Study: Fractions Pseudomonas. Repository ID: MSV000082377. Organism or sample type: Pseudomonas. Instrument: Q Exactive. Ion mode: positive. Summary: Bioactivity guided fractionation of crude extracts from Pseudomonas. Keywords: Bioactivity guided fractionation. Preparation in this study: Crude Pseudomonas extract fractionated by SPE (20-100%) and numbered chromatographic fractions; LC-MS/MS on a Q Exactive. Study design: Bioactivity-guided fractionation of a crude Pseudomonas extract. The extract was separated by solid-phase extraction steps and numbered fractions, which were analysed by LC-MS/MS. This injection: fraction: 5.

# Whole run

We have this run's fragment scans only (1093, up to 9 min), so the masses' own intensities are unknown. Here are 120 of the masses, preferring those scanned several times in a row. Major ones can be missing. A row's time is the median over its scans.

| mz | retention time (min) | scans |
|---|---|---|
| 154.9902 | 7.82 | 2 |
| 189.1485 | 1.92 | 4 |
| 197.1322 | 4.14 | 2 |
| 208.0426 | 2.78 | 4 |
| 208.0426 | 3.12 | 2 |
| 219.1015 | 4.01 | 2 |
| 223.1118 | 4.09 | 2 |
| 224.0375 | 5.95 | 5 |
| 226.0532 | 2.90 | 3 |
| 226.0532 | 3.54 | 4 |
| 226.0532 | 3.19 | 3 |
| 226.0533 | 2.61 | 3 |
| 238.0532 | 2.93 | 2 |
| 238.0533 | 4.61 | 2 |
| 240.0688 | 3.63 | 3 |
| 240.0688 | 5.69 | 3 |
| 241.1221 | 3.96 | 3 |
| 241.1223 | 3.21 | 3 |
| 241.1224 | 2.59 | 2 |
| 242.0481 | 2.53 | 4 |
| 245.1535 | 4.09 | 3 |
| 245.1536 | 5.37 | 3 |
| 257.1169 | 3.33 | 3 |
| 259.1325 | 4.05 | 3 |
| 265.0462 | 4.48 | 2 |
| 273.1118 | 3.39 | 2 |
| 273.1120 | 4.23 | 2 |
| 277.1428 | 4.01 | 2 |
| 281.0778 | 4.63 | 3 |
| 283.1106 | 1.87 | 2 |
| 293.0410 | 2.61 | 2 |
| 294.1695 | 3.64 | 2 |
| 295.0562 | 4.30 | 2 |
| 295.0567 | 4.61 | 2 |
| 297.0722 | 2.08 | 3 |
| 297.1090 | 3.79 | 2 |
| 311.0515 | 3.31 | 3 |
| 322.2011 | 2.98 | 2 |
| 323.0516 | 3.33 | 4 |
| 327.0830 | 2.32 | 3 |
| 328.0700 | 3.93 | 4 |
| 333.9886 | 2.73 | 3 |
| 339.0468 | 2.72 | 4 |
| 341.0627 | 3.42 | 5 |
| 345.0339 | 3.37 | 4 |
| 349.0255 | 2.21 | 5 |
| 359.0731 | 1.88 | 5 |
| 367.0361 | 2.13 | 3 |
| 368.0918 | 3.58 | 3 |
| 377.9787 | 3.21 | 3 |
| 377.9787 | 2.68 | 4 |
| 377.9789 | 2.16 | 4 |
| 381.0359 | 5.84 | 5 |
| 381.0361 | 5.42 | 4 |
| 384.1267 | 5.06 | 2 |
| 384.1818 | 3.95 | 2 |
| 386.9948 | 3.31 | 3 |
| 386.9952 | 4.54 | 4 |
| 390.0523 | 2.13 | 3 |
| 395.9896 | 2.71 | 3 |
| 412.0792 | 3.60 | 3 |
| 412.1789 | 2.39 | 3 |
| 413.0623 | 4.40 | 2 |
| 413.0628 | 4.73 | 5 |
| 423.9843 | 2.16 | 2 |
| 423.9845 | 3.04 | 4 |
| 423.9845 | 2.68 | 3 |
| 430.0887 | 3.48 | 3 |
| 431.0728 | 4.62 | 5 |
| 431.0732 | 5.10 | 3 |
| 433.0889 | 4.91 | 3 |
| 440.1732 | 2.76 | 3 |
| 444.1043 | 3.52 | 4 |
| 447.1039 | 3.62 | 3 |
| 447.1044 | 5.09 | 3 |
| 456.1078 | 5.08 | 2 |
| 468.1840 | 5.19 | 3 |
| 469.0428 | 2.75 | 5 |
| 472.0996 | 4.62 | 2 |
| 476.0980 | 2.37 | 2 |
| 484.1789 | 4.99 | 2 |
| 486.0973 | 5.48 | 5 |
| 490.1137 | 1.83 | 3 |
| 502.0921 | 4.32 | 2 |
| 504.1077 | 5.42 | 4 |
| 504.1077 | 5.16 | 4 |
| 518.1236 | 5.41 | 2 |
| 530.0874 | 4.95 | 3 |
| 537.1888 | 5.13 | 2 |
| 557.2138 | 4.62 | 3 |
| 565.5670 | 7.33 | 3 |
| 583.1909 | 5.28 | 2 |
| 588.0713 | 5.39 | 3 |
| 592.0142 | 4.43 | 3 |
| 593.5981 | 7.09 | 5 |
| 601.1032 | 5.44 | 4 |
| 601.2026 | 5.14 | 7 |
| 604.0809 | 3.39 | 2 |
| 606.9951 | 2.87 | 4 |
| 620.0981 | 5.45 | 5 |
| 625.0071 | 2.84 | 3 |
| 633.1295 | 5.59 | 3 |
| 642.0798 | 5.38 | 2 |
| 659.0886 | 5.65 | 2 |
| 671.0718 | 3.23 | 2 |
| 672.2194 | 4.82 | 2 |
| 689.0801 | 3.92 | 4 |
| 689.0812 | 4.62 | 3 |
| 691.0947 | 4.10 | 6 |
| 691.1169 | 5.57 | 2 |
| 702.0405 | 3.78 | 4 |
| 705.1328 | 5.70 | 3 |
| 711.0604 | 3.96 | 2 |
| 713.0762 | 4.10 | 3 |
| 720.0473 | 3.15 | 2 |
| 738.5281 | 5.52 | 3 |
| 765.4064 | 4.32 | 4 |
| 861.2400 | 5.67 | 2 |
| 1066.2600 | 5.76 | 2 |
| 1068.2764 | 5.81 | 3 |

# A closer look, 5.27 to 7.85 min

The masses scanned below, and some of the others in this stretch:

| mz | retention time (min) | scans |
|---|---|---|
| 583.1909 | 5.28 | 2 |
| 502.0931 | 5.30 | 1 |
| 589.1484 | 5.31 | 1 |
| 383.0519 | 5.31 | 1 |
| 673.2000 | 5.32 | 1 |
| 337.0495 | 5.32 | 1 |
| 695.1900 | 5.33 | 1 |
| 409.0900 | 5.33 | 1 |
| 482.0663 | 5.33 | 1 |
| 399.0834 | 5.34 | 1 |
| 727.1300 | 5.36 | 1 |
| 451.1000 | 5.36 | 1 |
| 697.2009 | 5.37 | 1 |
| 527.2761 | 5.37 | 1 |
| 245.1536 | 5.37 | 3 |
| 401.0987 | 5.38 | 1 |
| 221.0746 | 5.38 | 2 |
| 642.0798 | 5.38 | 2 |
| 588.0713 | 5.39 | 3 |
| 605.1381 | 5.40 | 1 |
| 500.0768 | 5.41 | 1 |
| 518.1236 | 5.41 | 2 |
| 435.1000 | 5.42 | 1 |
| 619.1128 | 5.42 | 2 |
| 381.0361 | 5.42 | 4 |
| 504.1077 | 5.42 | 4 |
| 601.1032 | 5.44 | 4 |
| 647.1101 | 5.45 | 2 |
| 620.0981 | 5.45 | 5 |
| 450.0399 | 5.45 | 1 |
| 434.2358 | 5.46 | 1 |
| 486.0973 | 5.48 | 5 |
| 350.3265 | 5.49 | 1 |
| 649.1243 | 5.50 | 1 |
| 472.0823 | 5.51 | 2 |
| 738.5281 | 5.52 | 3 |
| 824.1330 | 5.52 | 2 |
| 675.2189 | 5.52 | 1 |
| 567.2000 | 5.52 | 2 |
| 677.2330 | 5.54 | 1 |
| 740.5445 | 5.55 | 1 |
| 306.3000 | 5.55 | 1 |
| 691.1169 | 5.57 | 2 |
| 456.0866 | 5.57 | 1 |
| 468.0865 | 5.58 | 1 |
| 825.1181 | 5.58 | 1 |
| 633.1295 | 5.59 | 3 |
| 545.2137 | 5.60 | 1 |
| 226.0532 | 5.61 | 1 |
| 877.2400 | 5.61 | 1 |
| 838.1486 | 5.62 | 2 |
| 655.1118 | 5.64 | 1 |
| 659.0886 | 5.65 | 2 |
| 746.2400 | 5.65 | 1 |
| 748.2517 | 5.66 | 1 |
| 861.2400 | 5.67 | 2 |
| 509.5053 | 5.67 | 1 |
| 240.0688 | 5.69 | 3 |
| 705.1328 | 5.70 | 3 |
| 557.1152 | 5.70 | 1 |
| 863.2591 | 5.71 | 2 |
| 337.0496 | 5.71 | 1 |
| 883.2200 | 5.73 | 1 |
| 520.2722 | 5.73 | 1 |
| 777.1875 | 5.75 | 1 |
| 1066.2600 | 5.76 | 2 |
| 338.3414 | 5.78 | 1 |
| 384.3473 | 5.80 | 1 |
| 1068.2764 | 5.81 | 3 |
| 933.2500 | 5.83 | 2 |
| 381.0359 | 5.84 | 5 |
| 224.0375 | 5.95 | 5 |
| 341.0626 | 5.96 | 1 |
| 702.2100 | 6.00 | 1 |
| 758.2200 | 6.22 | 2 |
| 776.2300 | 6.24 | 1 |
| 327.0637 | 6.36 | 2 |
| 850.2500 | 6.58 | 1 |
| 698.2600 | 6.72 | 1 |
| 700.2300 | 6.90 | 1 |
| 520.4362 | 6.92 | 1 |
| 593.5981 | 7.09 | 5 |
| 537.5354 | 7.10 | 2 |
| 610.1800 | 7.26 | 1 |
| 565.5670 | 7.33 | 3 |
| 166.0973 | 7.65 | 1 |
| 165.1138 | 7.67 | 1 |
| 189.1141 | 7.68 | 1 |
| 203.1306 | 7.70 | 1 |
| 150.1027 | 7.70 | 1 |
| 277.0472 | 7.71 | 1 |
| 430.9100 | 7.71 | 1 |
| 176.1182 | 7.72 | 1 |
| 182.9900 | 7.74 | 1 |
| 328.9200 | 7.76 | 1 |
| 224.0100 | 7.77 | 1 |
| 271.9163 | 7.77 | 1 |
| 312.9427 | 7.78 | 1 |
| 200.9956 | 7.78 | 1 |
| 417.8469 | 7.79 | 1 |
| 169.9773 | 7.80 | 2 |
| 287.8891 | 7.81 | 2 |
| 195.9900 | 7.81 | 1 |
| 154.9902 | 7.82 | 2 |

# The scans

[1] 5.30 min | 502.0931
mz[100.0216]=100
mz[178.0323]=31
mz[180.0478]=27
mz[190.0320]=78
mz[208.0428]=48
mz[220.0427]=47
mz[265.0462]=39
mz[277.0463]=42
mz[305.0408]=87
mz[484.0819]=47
Peaks explained: 484.0819 C23H22N3O3S3+, 277.0463 C13H13N2OS2+, 220.0427 C11H10NO2S+, 208.0428 C10H10NO2S+, 190.0320 C10H8NOS+, 100.0216 C4H6NS+. Likely formula C23H23N3O4S3 ([M+H]+, ion C23H24N3O4S3+).

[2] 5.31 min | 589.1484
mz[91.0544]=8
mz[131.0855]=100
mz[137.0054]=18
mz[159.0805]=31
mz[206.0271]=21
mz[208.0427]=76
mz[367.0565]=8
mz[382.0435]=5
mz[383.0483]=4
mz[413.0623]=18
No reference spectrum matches. Ranked ion formulas (unconfirmed): C27H29N2O11S+ 0.17. Low-mass fragments fit 131.0855 C10H11+, 91.0544 C7H7+.

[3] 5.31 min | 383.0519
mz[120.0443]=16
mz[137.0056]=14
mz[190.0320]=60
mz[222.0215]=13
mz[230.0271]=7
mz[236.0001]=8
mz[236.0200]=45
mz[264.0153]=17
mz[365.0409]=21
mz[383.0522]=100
Assigned ions: 365.0409 C19H13N2O2S2+, 264.0153 C12H10NO2S2+, 236.0200 C11H10NOS2+, 190.0320 C10H8NOS+. Likely formula C19H14N2O3S2 ([M+H]+, ion C19H15N2O3S2+).
Candidates for C19H14N2O3S2 [M+H]+, with the chance of each:
- 0.08 O=C1N=C(c2ccccc2O)SC1Cc1csc(-c2ccccc2O)n1 (in silico)
- 0.03 O=C1N=C(c2ccc(O)cc2)SC1Cc1csc(-c2ccc(O)cc2)n1 (in silico)
- 0.89 none of these

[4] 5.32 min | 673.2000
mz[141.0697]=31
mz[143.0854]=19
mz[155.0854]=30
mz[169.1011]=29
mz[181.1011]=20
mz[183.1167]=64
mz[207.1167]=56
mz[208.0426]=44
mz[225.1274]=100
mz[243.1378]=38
Level 4: C21H41N2O20S+.

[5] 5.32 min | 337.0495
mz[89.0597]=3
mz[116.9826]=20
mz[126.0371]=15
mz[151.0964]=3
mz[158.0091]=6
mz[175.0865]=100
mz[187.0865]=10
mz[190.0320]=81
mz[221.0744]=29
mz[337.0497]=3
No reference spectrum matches. Ranked ion formulas (unconfirmed): C14H13N2O6S+ 0.52. The first would be C14H12N2O6S as [M+H]+. If C14H13N2O6S+: fragment formulas: 221.0744 C11H13N2OS+, 190.0320 C10H8NOS+, 175.0865 C10H11N2O+, 116.9826 C3HO5+.

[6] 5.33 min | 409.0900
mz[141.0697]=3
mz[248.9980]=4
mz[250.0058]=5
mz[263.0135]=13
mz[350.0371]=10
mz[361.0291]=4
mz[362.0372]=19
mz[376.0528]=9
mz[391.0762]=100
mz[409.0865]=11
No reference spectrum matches. Ranked ion formulas (unconfirmed): C20H20Cl2FN2O2+ 0.50.

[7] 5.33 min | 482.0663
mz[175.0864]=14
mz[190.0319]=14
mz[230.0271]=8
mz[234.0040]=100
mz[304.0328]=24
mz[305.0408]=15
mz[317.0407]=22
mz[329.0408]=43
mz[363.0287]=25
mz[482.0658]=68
Fragment formulas: 329.0408 C16H13N2O2S2+, 234.0040 C11H8NOS2+. Likely formula C23H19N3O3S3 ([M+H]+, ion C23H20N3O3S3+).

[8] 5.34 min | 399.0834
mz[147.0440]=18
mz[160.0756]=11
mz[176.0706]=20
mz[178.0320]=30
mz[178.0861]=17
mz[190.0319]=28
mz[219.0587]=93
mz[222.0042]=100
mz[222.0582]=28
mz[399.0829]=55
Assigned ions: 222.0582 C11H12NO2S+, 222.0042 C10H8NOS2+, 219.0587 C11H11N2OS+, 190.0319 C10H8NOS+, 178.0320 C9H8NOS+, 176.0706 C10H10NO2+. Likely formula C20H18N2O3S2 ([M+H]+, ion C20H19N2O3S2+).

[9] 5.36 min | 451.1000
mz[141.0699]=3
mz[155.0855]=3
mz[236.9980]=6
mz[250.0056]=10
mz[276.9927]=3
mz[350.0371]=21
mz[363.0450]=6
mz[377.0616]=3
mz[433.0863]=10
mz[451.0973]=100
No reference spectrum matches. Ranked ion formulas (unconfirmed): C19H19N2O11+ 0.64. The first would be C19H18N2O11 as [M+H]+. If C19H19N2O11+: assigned product ions: 433.0863 C19H17N2O10+, 363.0450 C15H11N2O9+, 236.9980 C5H5N2O9+, 141.0699 C11H9+.

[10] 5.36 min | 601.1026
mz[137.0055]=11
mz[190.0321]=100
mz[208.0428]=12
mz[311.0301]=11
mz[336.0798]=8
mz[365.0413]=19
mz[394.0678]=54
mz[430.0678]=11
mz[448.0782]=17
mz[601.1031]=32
Best ion formula, uncertain: C30H25N4O4S3+. This scan alone may not settle the call.

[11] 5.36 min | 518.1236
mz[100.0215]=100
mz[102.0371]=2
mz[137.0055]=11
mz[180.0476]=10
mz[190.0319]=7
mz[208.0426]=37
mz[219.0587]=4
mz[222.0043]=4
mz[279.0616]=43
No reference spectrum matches. No confident formula.

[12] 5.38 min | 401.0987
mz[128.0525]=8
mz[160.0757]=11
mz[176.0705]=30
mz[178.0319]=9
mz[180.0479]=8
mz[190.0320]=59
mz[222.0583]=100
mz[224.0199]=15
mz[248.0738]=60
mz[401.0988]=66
Assigned ions: 248.0738 C13H14NO2S+, 224.0199 C10H10NOS2+, 222.0583 C11H12NO2S+, 190.0320 C10H8NOS+, 176.0705 C10H10NO2+, 160.0757 C10H10NO+. Likely formula C20H20N2O3S2 ([M+H]+, ion C20H21N2O3S2+).

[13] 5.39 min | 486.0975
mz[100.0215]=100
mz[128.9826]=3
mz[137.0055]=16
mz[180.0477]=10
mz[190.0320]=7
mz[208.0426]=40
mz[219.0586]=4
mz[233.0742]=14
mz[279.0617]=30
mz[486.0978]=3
Fragment formulas: 279.0617 C13H15N2OS2+, 233.0742 C12H13N2OS+, 208.0426 C10H10NO2S+, 180.0477 C9H10NOS+, 137.0055 C7H5OS+, 100.0215 C4H6NS+. Best ion formula, uncertain: C23H24N3O3S3+.

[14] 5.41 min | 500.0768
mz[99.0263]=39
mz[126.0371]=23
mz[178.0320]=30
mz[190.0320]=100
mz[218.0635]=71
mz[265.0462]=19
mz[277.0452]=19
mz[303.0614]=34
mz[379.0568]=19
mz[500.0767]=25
Fragments: 303.0614 C15H15N2OS2+, 218.0635 C12H12NOS+, 190.0320 C10H8NOS+, 178.0320 C9H8NOS+, 126.0371 C6H8NS+, 99.0263 C5H7S+. Likely formula C23H21N3O4S3 ([M+H]+, ion C23H22N3O4S3+).

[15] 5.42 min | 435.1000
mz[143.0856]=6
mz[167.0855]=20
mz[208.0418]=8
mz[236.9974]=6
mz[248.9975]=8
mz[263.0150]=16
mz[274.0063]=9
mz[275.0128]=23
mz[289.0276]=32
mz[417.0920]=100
Fragment formulas: 417.0920 C25H19Cl2N2+, 275.0128 C14H9Cl2N2+, 167.0855 C13H11+. Likely formula C25H20Cl2N2O ([M+H]+, ion C25H21Cl2N2O+).

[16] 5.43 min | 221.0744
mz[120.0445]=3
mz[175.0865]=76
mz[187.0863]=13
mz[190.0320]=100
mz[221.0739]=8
Ion formula C11H13N2OS+; adduct and structure open.

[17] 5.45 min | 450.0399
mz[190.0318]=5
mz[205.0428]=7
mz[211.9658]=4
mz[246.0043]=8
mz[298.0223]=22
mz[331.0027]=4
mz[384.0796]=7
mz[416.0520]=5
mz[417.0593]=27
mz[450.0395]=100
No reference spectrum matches. Ranked ion formulas (unconfirmed): C16H17N3NaO7S2+ 0.14. Mass differences fit H2S to 416.0520.

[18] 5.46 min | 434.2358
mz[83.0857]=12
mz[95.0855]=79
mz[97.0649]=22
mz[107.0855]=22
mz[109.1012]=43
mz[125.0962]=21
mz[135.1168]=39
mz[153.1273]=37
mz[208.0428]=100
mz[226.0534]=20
Assigned product ions: 208.0428 C10H10NO2S+, 135.1168 C10H15+, 109.1012 C8H13+, 95.0855 C7H11+. Likely formula C24H35NO4S ([M+H]+, ion C24H36NO4S+).

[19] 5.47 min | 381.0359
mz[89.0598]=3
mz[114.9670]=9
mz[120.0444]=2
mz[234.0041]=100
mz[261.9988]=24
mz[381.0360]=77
Assigned ions: 261.9988 C12H8NO2S2+, 234.0041 C11H8NOS2+. Best ion formula, uncertain: C19H13N2O3S2+.

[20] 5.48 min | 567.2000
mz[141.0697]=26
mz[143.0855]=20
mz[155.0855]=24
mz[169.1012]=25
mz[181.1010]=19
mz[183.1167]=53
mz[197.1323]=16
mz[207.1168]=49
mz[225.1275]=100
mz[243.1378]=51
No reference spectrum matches. Ranked ion formulas (unconfirmed): C34H31O8+ 0.44. Low-mass fragments fit 169.1012 C13H13+, 155.0855 C12H11+, 143.0855 C11H11+, 141.0697 C11H9+.

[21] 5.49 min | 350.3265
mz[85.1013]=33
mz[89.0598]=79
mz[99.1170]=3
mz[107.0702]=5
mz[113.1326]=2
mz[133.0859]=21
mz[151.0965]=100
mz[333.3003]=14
Tentatively 2-[2-(2-tridecoxyethoxy)ethoxy]ethanol, CCCCCCCCCCCCCOCCOCCOCCO or a related isomer (C19H40O4, [M+NH4]+). Class: Organooxygen compounds.

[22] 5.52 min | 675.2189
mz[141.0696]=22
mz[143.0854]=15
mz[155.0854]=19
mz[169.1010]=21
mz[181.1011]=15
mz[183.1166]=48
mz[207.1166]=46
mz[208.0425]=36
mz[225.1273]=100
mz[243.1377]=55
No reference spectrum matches. Ranked ion formulas (unconfirmed): C27H39N4O14S+ 0.08. Low-mass fragments fit 169.1010 C13H13+, 155.0854 C12H11+, 143.0854 C11H11+, 141.0696 C11H9+.

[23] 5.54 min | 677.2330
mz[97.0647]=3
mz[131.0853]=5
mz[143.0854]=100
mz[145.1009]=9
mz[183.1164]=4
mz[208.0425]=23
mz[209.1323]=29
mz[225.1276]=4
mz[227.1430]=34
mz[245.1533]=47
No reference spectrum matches. Ranked ion formulas (unconfirmed): C27H41N4O14S+ 0.16. Low-mass fragments fit 145.1009 C11H13+, 143.0854 C11H11+, 131.0853 C10H11+.

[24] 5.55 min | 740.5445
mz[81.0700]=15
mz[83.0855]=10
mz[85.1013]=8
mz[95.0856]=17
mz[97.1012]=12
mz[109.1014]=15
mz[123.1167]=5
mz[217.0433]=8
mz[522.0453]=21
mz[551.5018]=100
Fragment formulas: 551.5018 C35H67O4+, 95.0856 C7H11+, 81.0700 C6H9+. Level 3: PG 32:0 | C38H75O10P | [M+NH4]+.

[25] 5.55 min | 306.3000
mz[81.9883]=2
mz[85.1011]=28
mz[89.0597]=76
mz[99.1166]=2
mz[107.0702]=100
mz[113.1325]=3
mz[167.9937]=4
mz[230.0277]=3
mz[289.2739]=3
Fragment formulas: 107.0702 C4H11O3+, 85.1011 C6H13+. Likely formula C17H36O3 ([M+NH4]+, ion C17H40NO3+). Class: Organooxygen compounds.
Candidates for C17H36O3 [M+NH4]+, with the chance of each:
- 0.16 2-(2-tridecoxyethoxy)ethanol, CCCCCCCCCCCCCOCCOCCO
- 0.08 2-[2-(11-methyldodecoxy)ethoxy]ethanol, CC(C)CCCCCCCCCCOCCOCCO
- 0.03 CCC(C)CCCCCCCCCOCCOCCO (in silico)
- 0.73 none of these

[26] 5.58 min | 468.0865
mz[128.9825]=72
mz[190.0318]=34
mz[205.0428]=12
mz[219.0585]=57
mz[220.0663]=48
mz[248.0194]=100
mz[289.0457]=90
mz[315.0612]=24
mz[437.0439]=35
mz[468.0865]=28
Likely formula C23H21N3O2S3 ([M+H]+, ion C23H22N3O2S3+).

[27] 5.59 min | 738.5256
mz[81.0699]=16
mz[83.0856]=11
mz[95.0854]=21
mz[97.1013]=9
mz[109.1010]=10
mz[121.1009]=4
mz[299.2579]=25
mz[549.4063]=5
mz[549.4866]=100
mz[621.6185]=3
Fragment formulas: 549.4866 C35H65O4+, 299.2579 C18H35O3+. Fragments are those of a phosphatidylglycerol (or its isomer BMP). Mass fits PG 32:1, C38H73O10P, as [M+NH4]+.

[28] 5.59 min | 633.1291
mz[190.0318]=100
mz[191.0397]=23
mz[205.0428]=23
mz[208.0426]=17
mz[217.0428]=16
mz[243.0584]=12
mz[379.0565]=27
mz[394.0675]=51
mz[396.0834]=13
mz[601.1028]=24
Peaks explained: 601.1028 C30H25N4O4S3+, 190.0318 C10H8NOS+. Best ion formula, uncertain: C31H29N4O5S3+.

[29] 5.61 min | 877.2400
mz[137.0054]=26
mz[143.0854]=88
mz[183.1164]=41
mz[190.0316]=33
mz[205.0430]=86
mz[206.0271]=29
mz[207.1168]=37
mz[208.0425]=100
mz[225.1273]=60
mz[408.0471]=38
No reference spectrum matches. No confident formula. Low-mass fragments fit 143.0854 C11H11+.

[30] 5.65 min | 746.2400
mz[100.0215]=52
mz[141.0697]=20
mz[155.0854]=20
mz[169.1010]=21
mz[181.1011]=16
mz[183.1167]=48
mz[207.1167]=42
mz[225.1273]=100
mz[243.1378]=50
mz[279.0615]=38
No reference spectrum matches. No confident formula. Low-mass fragments fit 169.1010 C13H13+, 155.0854 C12H11+, 141.0697 C11H9+.

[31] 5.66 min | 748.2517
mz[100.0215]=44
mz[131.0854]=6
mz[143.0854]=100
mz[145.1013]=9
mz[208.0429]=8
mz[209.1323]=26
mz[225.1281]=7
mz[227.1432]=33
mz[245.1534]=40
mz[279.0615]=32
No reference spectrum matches. No confident formula. Low-mass fragments fit 145.1013 C11H13+, 143.0854 C11H11+, 131.0854 C10H11+.

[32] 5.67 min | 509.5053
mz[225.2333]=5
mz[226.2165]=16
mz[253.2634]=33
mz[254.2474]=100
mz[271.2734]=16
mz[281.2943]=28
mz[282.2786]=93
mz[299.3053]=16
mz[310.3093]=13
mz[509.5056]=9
Peaks explained: 282.2786 C18H36NO+, 281.2943 C18H37N2+, 254.2474 C16H32NO+, 253.2634 C16H33N2+. Likely formula C32H64N2O2 ([M+H]+, ion C32H65N2O2+). Class: Fatty Acyls.
Candidates for C32H64N2O2 [M+H]+, with the chance of each:
- 0.50 N-[2-(tetradecanoylamino)ethyl]hexadecanamide, CCCCCCCCCCCCCCCC(=O)NCCNC(=O)CCCCCCCCCCCCC
- 0.50 none of these

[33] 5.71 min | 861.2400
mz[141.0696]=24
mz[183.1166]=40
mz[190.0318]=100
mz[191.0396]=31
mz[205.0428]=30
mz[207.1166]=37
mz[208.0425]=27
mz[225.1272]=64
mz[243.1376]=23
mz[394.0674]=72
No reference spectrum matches. No confident formula. Low-mass fragments fit 141.0696 C11H9+.

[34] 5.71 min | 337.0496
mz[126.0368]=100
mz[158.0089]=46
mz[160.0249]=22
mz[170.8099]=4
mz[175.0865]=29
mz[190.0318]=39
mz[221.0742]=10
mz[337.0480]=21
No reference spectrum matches. Ranked ion formulas (unconfirmed): C14H13N2O6S+ 0.16.

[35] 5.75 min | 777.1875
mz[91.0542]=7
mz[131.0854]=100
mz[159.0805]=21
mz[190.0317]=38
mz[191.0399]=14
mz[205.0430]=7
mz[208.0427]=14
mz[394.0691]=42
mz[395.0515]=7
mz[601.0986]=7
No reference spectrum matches. No confident formula. Low-mass fragments fit 131.0854 C10H11+, 91.0542 C7H7+.

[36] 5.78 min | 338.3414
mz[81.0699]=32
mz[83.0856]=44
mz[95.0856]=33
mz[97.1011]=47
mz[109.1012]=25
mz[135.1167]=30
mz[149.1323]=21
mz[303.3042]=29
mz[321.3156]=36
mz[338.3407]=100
Peaks explained: 321.3156 C22H41O+, 97.1011 C7H13+, 83.0856 C6H11+. Ion formula C22H44NO+; adduct and structure open. Class: Fatty Acyls.

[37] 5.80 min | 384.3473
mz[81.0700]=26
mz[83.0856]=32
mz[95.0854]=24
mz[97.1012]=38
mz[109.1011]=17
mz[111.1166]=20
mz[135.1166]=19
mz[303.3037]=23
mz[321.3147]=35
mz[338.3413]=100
Assigned ions: 338.3413 C22H44NO+, 321.3147 C22H41O+, 97.1012 C7H13+, 95.0854 C7H11+, 83.0856 C6H11+, 81.0700 C6H9+. Likely formula C23H45NO3 ([M+H]+, ion C23H46NO3+).
Candidates for C23H45NO3 [M+H]+, with the chance of each:
- 0.14 23-amino-23-oxotricosanoic acid, NC(=O)CCCCCCCCCCCCCCCCCCCCCC(=O)O
- 0.86 none of these

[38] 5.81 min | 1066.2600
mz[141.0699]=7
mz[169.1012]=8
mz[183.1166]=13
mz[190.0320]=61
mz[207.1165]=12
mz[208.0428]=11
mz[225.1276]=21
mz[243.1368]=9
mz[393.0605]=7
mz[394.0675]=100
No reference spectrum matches. No confident formula. Low-mass fragments fit 169.1012 C13H13+, 141.0699 C11H9+.

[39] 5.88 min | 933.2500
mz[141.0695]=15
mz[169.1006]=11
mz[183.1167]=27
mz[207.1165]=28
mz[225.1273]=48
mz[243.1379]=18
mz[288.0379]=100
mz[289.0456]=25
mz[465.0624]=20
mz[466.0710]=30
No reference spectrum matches. No confident formula. Low-mass fragments fit 169.1006 C13H13+, 141.0695 C11H9+.

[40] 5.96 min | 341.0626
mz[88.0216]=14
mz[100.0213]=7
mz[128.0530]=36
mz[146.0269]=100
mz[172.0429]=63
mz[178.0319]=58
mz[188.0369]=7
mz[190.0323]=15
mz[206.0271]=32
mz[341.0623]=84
Peaks explained: 172.0429 C7H10NO2S+, 146.0269 C5H8NO2S+. Likely formula C14H16N2O4S2 ([M+H]+, ion C14H17N2O4S2+). Class: Carboxylic acids and derivatives.

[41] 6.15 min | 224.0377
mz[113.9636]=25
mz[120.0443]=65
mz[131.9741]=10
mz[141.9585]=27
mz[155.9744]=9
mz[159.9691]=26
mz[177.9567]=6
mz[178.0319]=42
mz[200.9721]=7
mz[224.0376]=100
Peaks explained: 178.0319 C9H8NOS+, 141.9585 C4NO3S+, 120.0443 C7H6NO+, 113.9636 C3NO2S+. [M+H]+ of C10H9NO3S; best candidate, uncertain: Dihydroaeruginoic acid, O=C(O)C1CSC(c2ccccc2O)=N1.
Candidates for C10H9NO3S [M+H]+, with the chance of each:
- 0.66 Dihydroaeruginoic acid, O=C(O)C1CSC(c2ccccc2O)=N1
- 0.04 O=C(O)C1CSC(c2ccc(O)cc2)=N1
- 0.04 O=C(O)C1CN=C(c2cccc(O)c2)S1
- 0.03 O=C(O)C1CN=C(c2ccccc2O)S1
- 0.23 none of these

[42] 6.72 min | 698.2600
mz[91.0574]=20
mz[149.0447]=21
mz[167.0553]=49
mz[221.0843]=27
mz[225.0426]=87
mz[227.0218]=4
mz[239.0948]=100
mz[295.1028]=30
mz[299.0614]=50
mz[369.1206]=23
Likely siloxane background ion.

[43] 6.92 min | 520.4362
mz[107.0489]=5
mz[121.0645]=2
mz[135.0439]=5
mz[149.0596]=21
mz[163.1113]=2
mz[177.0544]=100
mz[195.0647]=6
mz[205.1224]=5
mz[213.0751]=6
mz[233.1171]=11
Peaks explained: 233.1171 C14H17O3+, 195.0647 C10H11O4+, 177.0544 C10H9O3+, 149.0596 C9H9O2+. Likely formula C32H54O4 ([M+NH4]+, ion C32H58NO4+).

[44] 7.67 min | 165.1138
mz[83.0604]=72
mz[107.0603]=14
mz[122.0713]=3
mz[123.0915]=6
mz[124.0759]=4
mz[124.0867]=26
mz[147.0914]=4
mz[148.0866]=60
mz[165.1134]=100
Assigned product ions: 148.0866 C8H10N3+, 83.0604 C4H7N2+. Ion formula C8H13N4+; adduct and structure open.

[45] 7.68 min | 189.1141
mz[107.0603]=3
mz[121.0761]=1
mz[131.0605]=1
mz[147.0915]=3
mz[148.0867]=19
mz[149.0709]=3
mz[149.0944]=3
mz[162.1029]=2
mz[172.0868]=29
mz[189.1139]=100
Ion formula C10H13N4+; adduct and structure open.

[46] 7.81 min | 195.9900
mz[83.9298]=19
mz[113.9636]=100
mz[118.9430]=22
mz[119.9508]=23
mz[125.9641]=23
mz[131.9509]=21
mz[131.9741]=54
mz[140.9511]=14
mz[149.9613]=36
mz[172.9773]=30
Likely inorganic or metal-containing ion.

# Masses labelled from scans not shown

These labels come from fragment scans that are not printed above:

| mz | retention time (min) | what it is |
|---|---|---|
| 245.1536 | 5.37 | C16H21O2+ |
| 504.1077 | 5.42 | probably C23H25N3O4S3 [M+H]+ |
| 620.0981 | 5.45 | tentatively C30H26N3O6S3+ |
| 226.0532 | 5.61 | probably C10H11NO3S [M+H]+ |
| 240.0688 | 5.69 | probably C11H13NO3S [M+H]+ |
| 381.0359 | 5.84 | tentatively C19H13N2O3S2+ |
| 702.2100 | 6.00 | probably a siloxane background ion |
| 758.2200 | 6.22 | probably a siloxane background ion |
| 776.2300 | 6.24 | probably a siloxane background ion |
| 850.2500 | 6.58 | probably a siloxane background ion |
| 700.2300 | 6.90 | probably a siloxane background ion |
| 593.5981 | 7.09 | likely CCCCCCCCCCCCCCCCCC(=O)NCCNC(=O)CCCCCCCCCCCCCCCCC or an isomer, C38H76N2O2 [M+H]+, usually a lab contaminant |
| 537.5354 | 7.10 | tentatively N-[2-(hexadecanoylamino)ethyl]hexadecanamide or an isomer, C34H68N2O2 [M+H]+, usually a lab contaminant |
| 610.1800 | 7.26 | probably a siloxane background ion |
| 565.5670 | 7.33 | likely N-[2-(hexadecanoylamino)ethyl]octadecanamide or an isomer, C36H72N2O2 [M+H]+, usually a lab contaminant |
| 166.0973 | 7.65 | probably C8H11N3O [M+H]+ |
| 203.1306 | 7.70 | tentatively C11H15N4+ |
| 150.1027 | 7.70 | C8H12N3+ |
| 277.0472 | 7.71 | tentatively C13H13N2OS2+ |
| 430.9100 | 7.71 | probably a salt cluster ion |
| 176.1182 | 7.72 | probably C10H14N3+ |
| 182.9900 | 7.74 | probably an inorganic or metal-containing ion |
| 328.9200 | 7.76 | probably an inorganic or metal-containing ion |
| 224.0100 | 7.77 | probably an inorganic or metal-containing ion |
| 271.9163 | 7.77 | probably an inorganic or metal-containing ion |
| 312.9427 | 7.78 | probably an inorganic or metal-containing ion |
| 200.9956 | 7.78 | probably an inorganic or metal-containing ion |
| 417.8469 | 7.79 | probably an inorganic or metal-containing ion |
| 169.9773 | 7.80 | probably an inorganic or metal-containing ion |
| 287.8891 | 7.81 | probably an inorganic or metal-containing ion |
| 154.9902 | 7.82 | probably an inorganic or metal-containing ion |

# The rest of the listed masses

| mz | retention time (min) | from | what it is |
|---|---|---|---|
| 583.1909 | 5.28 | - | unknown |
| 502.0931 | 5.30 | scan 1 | probably C23H23N3O4S3 [M+H]+ |
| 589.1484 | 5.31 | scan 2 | unknown |
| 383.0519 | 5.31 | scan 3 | probably C19H14N2O3S2 [M+H]+ |
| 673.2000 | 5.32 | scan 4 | C21H41N2O20S+ |
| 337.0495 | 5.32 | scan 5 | unknown |
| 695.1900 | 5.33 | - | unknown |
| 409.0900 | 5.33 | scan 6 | unknown |
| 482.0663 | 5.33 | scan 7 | probably C23H19N3O3S3 [M+H]+ |
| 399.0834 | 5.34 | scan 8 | probably C20H18N2O3S2 [M+H]+ |
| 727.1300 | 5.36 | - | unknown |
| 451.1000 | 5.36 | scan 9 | unknown |
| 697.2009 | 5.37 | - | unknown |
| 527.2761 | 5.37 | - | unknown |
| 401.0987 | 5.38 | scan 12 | probably C20H20N2O3S2 [M+H]+ |
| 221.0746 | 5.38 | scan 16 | C11H13N2OS+ |
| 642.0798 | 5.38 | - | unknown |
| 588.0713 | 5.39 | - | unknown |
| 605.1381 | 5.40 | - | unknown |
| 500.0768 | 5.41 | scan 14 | probably C23H21N3O4S3 [M+H]+ |
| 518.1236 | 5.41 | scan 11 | unknown |
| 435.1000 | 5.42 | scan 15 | probably C25H20Cl2N2O [M+H]+ |
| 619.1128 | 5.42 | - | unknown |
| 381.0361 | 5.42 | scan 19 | tentatively C19H13N2O3S2+ |
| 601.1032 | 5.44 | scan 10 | tentatively C30H25N4O4S3+ |
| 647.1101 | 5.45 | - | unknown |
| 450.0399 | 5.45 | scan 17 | unknown |
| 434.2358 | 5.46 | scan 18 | probably C24H35NO4S [M+H]+ |
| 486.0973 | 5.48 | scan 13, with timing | probably [M+H-H2O]+ of the molecule that gives 504.1077 (C23H25N3O4S3) |
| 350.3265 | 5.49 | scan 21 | tentatively 2-[2-(2-tridecoxyethoxy)ethoxy]ethanol or an isomer, C19H40O4 [M+NH4]+, usually a lab contaminant |
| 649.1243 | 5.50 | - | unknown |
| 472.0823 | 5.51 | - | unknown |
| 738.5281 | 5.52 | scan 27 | PG 32:1 or its isomer BMP, C38H73O10P [M+NH4]+ |
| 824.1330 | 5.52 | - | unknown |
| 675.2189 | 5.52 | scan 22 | unknown |
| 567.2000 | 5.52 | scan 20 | unknown |
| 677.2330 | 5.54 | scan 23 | unknown |
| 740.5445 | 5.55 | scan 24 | PG 32:0 or its isomer BMP, C38H75O10P [M+NH4]+ |
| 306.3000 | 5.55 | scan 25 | probably C17H36O3 [M+NH4]+ |
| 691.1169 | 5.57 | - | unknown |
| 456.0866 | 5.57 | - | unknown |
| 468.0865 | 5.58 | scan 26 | probably C23H21N3O2S3 [M+H]+ |
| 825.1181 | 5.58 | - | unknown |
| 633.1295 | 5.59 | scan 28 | tentatively C31H29N4O5S3+ |
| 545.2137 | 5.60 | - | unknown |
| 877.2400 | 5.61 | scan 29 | unknown |
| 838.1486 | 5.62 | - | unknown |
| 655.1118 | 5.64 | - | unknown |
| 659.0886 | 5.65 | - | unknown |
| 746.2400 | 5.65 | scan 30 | unknown |
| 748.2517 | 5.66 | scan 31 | unknown |
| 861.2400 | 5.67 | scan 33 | unknown |
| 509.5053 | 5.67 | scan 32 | probably C32H64N2O2 [M+H]+ |
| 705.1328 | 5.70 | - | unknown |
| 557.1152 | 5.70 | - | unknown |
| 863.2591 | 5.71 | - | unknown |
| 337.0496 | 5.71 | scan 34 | unknown |
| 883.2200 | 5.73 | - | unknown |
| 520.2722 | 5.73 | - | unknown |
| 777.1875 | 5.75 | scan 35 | unknown |
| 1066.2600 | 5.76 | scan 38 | unknown |
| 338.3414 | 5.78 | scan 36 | C22H44NO+ |
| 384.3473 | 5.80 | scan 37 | probably C23H45NO3 [M+H]+ |
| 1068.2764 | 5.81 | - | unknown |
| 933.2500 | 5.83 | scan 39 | unknown |
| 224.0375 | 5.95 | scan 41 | tentatively Dihydroaeruginoic acid, C10H9NO3S [M+H]+ |
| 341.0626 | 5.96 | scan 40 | probably C14H16N2O4S2 [M+H]+ |
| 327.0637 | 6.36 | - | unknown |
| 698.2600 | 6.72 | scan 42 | probably a siloxane background ion |
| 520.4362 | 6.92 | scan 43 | probably C32H54O4 [M+NH4]+ |
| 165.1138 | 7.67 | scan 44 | C8H13N4+ |
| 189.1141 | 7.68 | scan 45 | C10H13N4+ |
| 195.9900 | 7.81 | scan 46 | probably an inorganic or metal-containing ion |

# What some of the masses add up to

- At 5.42 min, 2 masses probably come from one molecule, C23H25N3O4S3: 504.1077 [M+H]+ and 486.0973 [M+H-H2O]+.